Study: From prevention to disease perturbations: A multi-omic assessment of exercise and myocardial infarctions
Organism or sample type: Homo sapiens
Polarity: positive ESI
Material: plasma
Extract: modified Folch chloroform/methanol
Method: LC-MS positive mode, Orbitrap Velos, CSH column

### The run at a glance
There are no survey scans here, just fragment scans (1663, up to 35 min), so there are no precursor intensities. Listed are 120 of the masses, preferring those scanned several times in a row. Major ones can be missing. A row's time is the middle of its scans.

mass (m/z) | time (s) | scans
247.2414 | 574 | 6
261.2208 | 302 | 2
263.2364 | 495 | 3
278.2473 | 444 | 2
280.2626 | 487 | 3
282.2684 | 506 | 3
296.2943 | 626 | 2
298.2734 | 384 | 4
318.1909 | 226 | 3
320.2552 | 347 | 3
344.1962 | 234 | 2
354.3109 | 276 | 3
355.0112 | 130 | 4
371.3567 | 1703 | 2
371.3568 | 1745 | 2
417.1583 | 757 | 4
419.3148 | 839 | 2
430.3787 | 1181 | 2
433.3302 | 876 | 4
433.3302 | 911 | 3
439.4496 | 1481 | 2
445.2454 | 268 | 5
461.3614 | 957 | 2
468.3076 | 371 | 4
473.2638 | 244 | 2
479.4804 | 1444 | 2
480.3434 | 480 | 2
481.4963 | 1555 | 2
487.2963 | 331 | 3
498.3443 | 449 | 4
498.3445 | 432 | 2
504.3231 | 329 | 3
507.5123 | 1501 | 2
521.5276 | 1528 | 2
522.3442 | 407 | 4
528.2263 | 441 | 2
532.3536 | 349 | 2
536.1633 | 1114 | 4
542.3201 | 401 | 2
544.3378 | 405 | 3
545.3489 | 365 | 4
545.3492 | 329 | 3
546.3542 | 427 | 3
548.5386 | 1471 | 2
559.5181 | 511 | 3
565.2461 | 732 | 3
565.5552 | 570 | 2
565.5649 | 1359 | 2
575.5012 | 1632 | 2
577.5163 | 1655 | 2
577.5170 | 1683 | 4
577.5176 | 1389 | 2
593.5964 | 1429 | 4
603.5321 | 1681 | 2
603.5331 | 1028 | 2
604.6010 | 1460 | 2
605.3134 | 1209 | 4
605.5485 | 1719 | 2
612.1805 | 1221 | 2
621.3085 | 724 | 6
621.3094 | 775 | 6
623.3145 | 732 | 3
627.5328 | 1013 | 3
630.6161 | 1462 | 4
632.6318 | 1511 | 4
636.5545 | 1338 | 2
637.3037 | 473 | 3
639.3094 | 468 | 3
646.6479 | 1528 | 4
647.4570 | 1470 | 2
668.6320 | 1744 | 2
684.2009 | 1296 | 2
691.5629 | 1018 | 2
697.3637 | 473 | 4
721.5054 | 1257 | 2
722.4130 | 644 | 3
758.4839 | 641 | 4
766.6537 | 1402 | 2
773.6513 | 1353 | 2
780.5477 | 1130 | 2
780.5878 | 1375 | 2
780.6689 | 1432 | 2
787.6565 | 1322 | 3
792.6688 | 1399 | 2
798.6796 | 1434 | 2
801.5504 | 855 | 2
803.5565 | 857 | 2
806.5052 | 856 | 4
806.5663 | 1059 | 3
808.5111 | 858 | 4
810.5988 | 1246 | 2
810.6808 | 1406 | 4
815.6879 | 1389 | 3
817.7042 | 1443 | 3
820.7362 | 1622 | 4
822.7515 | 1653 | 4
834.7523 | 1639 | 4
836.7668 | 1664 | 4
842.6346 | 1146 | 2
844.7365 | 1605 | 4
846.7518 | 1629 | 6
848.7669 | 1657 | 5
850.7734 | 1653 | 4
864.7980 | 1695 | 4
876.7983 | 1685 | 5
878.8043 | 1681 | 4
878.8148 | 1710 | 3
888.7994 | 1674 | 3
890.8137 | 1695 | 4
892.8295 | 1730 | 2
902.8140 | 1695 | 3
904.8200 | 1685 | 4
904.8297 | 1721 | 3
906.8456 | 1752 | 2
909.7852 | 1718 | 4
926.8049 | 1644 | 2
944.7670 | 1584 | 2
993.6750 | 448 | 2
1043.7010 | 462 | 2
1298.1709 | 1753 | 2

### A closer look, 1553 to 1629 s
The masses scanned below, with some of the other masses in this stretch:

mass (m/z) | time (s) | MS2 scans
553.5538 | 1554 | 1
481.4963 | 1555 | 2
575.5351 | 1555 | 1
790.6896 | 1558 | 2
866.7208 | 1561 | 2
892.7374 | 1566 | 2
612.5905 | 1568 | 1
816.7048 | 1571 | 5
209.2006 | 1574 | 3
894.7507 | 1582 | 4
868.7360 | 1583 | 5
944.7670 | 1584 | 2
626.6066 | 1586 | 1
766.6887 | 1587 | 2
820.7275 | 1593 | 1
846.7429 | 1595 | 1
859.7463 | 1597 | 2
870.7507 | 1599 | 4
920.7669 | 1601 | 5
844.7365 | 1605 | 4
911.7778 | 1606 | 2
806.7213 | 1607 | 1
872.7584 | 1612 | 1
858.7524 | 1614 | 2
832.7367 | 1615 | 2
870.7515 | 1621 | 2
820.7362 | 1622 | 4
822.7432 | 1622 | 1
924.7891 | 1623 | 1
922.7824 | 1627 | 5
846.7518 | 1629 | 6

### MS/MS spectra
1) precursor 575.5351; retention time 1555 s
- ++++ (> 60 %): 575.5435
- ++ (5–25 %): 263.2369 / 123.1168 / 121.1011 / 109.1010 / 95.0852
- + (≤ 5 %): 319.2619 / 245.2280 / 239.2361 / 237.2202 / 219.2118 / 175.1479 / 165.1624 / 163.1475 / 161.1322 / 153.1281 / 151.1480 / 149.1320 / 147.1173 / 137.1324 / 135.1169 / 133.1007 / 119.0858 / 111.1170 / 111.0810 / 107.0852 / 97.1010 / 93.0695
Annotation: Small ions: 163.1475 C12H19+, 161.1322 C12H17+, 151.1480 C11H19+, 149.1320 C11H17+, 137.1324 C10H17+, 135.1169 C10H15+, 133.1007 C10H13+, 123.1168 C9H15+, 121.1011 C9H13+, 119.0858 C9H11+, 111.1170 C8H15+, 109.1010 C8H13+, 107.0852 C8H11+, 97.1010 C7H13+, 95.0852 C7H11+, 93.0695 C7H9+. Candidate ion formulas, none certain: C33H71N2O5+, score 0.11. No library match.

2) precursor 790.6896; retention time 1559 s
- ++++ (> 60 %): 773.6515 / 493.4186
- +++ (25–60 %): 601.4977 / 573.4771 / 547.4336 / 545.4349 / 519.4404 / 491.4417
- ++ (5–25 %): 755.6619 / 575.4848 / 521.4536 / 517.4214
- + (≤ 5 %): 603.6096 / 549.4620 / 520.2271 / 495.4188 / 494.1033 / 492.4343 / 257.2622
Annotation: The ion is C49H92NO6+.

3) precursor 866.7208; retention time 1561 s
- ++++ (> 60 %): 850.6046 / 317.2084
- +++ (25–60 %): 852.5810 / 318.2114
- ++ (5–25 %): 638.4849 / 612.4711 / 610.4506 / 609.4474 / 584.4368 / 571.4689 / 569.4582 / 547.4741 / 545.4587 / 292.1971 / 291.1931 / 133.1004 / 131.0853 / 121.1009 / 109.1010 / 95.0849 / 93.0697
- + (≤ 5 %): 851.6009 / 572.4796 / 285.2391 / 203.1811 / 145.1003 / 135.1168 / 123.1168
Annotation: Best ion formula, uncertain: C55H96NO6+.

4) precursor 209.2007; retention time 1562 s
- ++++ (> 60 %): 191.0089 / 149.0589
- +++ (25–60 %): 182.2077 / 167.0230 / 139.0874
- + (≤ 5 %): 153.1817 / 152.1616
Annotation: The ion is C13H25N2+. A better scan would help confirm this. Much of the strong signal is not assigned to this ion.

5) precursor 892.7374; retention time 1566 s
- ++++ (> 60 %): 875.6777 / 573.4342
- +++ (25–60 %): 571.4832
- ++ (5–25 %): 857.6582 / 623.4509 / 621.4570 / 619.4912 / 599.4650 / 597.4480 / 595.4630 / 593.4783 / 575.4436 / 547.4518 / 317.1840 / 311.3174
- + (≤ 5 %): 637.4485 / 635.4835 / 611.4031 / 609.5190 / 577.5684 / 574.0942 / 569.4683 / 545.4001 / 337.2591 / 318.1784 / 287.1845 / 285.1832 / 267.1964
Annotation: Best ion formula, uncertain: C57H98NO6+.

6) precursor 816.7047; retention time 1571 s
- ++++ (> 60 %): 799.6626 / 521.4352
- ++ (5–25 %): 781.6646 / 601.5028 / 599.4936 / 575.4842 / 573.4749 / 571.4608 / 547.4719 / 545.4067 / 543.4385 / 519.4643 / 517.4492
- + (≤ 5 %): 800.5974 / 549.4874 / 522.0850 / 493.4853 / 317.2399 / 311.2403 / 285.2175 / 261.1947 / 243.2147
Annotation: Best ion formula, uncertain: C51H94NO6+.

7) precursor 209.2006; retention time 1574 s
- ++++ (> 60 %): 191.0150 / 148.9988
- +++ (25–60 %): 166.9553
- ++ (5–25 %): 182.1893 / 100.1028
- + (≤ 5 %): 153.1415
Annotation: The ion is C13H25N2+. A better scan would help confirm this. Much of the strong signal is not assigned to this ion.

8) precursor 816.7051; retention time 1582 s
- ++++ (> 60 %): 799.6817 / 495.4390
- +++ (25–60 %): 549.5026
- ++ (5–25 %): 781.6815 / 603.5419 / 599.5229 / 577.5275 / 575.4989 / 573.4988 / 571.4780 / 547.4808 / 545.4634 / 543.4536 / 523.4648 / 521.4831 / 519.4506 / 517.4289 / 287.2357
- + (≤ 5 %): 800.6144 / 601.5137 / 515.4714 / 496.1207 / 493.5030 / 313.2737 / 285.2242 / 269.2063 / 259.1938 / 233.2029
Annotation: Best ion formula, uncertain: C51H94NO6+.
Assigned peaks: 287.2357 C20H31O+ | 495.4390 C31H59O4+ | 599.5229 C36H71O6+ | 799.6817 C51H91O6+ loss of NH3

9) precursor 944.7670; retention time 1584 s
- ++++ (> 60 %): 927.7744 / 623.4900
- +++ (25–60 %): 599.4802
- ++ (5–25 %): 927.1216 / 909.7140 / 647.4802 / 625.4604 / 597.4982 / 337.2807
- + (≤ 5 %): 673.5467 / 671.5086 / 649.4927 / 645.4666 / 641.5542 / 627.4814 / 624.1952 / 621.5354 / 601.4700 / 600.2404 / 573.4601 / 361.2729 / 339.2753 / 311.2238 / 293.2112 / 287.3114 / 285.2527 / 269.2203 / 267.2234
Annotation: Best ion formula, uncertain: C61H102NO6+. Estimated probability 0.80. Class: Glycerolipids.
Assigned peaks: 599.4802 C42H63O2+ | 623.4900 C40H65NO4+•

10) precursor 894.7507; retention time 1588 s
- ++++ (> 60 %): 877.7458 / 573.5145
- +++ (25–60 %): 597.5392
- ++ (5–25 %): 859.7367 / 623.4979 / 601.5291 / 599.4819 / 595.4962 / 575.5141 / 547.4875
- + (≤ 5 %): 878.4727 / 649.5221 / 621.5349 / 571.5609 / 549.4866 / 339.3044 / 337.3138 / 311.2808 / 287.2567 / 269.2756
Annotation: Best ion formula, uncertain: C57H100NO6+.

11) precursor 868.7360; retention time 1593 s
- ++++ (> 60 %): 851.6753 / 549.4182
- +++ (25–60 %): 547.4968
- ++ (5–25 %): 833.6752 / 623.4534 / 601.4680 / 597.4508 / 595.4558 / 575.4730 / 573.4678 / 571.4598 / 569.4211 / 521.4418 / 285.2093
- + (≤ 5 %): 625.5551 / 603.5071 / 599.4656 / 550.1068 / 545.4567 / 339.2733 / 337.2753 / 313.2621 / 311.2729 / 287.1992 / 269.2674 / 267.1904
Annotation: Best ion formula, uncertain: C55H98NO6+.

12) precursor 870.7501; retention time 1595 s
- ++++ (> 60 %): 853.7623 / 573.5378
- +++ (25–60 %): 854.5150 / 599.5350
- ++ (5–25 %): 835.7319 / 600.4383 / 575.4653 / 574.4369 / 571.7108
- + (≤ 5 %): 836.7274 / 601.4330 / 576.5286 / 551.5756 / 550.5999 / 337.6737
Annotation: Best ion formula, uncertain: C55H100NO6+. A better scan would help confirm this. Much of the strong signal is not assigned to this ion.

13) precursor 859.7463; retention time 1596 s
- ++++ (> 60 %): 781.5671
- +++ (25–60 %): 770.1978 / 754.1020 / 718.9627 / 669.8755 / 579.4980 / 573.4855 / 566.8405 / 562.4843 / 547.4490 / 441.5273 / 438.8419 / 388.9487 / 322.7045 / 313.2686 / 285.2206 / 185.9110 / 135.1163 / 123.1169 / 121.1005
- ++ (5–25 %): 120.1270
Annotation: Best ion formula, uncertain: C53H99N2O6+. This ion alone may not settle the call.

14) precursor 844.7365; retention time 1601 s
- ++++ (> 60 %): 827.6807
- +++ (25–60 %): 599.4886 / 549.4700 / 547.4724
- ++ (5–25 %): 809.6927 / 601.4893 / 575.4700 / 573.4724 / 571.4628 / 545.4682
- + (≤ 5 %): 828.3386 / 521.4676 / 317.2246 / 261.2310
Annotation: The ion is C53H98NO6+.

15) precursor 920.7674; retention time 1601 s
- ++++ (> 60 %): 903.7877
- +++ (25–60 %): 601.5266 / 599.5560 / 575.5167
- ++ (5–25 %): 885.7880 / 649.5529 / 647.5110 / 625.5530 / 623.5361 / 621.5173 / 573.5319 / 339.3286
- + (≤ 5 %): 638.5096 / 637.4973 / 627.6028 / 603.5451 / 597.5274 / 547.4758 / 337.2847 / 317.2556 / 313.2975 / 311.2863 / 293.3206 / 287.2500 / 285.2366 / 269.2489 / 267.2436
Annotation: Best ion formula, uncertain: C59H102NO6+. Estimated probability 0.85.
Assigned peaks: 575.5167 C41H67O+ | 599.5560 C44H71+ | 625.5530 C42H73O3+ | 649.5529 C44H73O3+

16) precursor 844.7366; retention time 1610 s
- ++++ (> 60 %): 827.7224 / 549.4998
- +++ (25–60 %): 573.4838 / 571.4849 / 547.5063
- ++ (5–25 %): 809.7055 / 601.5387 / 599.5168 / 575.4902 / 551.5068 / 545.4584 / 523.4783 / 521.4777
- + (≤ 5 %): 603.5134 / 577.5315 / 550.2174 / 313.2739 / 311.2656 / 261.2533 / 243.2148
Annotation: The ion is C53H98NO6+.

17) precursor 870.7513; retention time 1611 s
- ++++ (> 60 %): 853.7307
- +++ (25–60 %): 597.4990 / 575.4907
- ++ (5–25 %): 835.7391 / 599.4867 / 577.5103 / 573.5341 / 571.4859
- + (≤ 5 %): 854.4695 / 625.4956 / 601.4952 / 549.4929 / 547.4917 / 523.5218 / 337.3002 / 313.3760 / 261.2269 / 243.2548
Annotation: Best ion formula, uncertain: C55H100NO6+.

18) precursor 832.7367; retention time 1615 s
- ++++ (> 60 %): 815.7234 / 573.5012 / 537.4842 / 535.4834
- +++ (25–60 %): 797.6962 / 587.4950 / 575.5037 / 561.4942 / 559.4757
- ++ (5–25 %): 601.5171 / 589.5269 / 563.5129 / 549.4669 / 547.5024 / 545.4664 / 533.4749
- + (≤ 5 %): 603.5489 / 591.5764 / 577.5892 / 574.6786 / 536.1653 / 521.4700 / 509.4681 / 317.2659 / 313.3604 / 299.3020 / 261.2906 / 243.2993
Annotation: The ion is C52H98NO6+.

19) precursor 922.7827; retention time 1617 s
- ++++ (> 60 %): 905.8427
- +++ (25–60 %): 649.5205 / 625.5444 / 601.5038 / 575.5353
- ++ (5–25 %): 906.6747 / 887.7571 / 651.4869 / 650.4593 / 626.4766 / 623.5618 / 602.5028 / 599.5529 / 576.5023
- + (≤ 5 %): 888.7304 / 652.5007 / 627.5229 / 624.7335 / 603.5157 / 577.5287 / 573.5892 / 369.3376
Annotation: The ion is C59H104NO6+.

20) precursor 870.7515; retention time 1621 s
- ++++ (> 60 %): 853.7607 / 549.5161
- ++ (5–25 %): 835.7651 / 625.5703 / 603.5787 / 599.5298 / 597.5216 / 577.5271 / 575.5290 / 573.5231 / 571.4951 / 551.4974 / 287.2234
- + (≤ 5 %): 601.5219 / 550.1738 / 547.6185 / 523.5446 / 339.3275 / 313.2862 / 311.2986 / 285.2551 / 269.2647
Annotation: The ion is C55H100NO6+. A better scan would help confirm this.

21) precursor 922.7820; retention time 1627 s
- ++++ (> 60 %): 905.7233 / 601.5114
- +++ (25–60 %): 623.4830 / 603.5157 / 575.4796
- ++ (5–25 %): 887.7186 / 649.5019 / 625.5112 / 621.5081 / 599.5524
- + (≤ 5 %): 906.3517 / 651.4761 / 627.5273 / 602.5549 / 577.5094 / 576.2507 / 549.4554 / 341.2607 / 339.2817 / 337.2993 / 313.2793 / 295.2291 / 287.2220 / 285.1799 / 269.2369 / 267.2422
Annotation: The ion is C59H104NO6+.

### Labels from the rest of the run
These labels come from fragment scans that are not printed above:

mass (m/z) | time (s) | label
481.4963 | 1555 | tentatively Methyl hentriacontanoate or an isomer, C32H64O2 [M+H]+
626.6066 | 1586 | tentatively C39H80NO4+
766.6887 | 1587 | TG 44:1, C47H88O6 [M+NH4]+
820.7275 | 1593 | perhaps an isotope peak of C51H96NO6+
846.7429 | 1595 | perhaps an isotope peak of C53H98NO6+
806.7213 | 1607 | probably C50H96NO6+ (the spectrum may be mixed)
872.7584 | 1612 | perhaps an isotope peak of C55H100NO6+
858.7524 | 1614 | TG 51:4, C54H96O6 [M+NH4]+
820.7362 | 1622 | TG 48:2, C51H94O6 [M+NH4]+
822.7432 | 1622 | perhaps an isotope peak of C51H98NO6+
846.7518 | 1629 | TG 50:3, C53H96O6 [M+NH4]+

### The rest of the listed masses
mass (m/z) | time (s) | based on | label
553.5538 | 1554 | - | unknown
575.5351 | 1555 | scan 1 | unknown
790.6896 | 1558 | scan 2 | probably C49H92NO6+
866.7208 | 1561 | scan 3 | tentatively C55H96NO6+
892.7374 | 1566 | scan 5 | tentatively C57H98NO6+
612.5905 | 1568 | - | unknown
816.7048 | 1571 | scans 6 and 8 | tentatively C51H94NO6+
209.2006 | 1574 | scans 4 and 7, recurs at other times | probably C13H25N2+ (the spectrum may be mixed) (perhaps background, or a peak's tail)
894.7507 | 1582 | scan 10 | tentatively C57H100NO6+
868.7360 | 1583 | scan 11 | tentatively C55H98NO6+
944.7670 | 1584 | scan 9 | tentatively C61H102NO6+
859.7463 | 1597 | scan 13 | tentatively C53H99N2O6+
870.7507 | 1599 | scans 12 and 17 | tentatively C55H100NO6+ (the spectrum may be mixed)
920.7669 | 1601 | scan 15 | tentatively C59H102NO6+
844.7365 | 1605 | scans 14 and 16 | probably C53H98NO6+
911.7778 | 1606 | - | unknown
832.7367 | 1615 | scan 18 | probably C52H98NO6+
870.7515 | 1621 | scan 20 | probably C55H100NO6+
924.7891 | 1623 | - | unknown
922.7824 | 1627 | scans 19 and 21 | probably C59H104NO6+